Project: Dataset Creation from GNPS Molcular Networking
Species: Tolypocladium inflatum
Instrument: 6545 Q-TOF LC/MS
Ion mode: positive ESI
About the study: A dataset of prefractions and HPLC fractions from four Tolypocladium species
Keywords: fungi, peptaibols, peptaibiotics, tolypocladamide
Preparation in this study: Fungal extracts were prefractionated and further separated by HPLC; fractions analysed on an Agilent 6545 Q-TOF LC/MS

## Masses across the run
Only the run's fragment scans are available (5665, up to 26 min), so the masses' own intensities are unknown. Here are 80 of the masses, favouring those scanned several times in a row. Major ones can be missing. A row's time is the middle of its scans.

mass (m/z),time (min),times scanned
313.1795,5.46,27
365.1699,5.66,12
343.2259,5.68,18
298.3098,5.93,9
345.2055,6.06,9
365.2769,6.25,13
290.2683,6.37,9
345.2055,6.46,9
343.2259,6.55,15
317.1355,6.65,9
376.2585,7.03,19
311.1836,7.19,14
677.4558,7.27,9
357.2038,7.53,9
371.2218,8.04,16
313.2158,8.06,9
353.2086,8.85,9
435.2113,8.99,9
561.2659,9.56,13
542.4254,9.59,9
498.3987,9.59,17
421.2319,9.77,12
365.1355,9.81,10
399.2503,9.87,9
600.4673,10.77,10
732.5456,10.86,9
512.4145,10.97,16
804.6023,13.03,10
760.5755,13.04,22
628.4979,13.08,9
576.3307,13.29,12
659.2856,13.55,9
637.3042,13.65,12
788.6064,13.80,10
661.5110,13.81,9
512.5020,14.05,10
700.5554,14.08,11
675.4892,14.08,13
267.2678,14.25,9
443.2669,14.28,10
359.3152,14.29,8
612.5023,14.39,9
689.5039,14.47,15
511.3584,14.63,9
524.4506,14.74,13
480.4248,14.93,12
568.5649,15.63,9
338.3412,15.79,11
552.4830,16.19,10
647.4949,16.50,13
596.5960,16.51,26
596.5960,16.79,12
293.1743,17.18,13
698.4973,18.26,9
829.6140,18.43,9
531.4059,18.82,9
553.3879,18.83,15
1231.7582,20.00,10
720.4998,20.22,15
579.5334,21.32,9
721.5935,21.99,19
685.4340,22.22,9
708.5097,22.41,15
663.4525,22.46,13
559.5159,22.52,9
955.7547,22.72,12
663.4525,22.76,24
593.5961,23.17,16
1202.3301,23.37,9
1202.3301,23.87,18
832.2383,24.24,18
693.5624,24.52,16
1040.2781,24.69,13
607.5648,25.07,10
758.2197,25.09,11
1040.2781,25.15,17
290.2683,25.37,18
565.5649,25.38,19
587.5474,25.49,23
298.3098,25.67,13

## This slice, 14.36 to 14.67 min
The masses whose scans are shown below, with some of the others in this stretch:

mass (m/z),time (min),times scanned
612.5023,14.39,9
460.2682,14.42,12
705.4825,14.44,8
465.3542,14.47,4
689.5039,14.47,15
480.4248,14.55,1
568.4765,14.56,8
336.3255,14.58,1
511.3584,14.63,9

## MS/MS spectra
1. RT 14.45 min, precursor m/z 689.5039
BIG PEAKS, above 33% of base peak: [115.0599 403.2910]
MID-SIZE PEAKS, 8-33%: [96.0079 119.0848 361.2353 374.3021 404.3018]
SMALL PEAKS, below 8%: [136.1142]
Low-mass fragments fit 119.0848 C9H11+, 96.0079 C4H2NO2+.

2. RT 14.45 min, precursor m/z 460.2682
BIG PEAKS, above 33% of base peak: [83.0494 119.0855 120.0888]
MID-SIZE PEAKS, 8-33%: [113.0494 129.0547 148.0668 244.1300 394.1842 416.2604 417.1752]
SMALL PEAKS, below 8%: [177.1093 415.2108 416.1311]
Tentative composition C26H38NO6+. This scan alone may not settle the call. (p = 0.70)

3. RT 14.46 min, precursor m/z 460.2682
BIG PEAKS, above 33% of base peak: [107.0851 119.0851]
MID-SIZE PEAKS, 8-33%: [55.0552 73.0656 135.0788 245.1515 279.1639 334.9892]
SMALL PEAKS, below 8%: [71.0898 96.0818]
Tentative composition C26H38NO6+. (p = 0.72)

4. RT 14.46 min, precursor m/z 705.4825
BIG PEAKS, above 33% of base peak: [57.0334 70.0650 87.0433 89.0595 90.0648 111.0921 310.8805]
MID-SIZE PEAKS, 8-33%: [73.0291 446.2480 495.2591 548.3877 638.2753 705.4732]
Low-mass fragments fit 111.0921 C6H11N2+, 89.0595 C4H9O2+, 87.0433 C4H7O2+, 70.0650 C4H8N+, 57.0334 C3H5O+.

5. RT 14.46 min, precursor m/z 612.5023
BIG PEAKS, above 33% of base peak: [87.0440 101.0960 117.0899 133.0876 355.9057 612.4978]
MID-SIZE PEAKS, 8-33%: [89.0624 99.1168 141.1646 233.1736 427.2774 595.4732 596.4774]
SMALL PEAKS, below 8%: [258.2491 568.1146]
Mass differences fit NH3 to 595.4732. Low-mass fragments fit 141.1646 C10H21+, 99.1168 C7H15+, 87.0440 C4H7O2+.

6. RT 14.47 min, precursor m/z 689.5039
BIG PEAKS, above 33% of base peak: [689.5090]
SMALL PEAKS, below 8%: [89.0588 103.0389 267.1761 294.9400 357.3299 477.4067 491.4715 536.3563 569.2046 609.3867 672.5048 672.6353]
Low-mass fragments fit 103.0389 C4H7O3+, 89.0588 C4H9O2+.

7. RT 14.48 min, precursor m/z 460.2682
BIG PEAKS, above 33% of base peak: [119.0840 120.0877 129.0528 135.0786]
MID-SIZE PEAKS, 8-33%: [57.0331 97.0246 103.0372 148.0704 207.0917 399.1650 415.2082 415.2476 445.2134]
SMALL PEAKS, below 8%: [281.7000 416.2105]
Mass differences fit CH3NO to 415.2476. Tentative composition C26H38NO6+. This scan alone may not settle the call. Much of the strong signal is not assigned to this ion.

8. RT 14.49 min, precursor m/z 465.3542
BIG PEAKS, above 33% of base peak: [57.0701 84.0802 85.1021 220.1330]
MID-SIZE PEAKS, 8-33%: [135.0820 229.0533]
Low-mass fragments fit 84.0802 C5H10N+, 57.0701 C4H9+.

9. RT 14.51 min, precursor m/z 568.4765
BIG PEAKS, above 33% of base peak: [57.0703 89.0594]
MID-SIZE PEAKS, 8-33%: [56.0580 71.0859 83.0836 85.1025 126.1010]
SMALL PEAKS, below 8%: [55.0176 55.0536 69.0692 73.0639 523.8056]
Tentatively CCCCCCCCCCCCOCCOCCOCCOCCOCCOCCOCCOCCCC or a related isomer (C30H62O8, [M+NH4]+). (p = 0.55) Likely class: Organooxygen compounds.

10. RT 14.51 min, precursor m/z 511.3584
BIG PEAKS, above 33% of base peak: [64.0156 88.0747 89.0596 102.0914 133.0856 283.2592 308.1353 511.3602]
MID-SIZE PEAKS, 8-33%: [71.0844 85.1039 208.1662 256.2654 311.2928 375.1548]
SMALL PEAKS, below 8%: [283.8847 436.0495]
Low-mass fragments fit 102.0914 C5H12NO+, 89.0596 C4H9O2+, 88.0747 C4H10NO+, 71.0844 C5H11+.

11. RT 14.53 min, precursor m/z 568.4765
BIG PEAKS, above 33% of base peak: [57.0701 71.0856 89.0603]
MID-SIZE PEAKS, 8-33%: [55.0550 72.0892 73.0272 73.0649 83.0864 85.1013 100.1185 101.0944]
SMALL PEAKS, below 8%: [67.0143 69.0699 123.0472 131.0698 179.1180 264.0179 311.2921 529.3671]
Tentatively CCCCCCCCCCCCOCCOCCOCCOCCOCCOCCOCCOCCCC or a related isomer (C30H62O8, [M+NH4]+). (p = 0.57) Likely class: Organooxygen compounds.

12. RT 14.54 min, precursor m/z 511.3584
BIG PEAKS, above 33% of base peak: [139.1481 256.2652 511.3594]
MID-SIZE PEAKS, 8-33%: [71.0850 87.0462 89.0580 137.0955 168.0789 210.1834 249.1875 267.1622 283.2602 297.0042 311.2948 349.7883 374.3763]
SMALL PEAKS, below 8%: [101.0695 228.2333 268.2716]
Low-mass fragments fit 139.1481 C10H19+, 71.0850 C5H11+.

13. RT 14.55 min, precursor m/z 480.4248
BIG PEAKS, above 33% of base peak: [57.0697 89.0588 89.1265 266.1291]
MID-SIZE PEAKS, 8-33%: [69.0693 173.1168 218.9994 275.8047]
Tentative composition C26H58NO6+. (p = 0.68).
Chance of each structure for C26H54O6 [M+NH4]+: 10% 2-[2-[2-[2-(2-hexadecoxyethoxy)ethoxy]ethoxy]ethoxy]ethanol, CCCCCCCCCCCCCCCCOCCOCCOCCOCCOCCO; 3% CCCCCCCCCCOCCOCCOCCOCCOCCOCCCCCC; 87% not listed

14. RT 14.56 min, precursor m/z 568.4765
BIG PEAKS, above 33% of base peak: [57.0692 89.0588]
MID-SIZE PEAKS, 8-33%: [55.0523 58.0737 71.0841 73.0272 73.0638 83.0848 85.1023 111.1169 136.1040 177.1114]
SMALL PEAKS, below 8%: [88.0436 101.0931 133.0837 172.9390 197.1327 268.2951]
Likely formula C30H62O8 ([M+NH4]+, ion C30H66NO8+). This scan alone may not settle the call. (p = 0.73).
Chance of each structure for C30H62O8 [M+NH4]+: 27% CCCCCCCCCCCCCCCCOCCOCCOCCOCCOCCOCCOCCO; 11% CCCCCCCCCCCCOCCOCCOCCOCCOCCOCCOCCCCCCO; 8% CCCCCCCCCCCCOCCOCCOCCOCCOCCOCCOCCOCCCC; 4% CCCCCCCCOCCOCCOCCOCCOCCOCCOCCOCCCCCCCC; 50% not listed

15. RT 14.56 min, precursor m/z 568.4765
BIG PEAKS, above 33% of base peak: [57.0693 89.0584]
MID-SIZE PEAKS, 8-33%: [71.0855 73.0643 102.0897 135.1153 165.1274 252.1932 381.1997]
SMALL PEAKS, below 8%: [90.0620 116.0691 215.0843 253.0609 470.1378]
Likely CCCCCCCCCCCCCCCCOCCOCCOCCOCCOCCOCCOCCO or a close isomer (C30H62O8, [M+NH4]+). (p = 0.72)

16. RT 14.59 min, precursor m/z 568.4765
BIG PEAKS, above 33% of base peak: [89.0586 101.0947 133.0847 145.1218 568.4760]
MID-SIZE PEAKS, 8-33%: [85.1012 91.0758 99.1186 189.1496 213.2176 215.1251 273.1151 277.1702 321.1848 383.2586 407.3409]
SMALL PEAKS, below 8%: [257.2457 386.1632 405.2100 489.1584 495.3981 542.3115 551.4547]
Tentative composition C30H66NO8+.

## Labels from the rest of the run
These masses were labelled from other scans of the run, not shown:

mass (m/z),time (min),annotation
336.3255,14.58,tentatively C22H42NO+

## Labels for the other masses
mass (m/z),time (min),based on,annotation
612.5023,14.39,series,"likely a PEG-type polymer or detergent, in a series with steps of C2H4O"
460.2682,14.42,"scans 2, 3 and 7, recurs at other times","tentatively C26H38NO6+ (perhaps background, or a peak's tail)"
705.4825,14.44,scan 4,not assigned
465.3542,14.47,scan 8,not assigned
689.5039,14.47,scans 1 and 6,not assigned
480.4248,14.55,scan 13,"tentatively C26H58NO6+, in a PEG-type series, so probably a contaminant"
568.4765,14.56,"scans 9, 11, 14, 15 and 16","likely CCCCCCCCCCCCCCCCOCCOCCOCCOCCOCCOCCOCCO or an isomer, C30H62O8 [M+NH4]+, usually a lab contaminant"
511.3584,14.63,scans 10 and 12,not assigned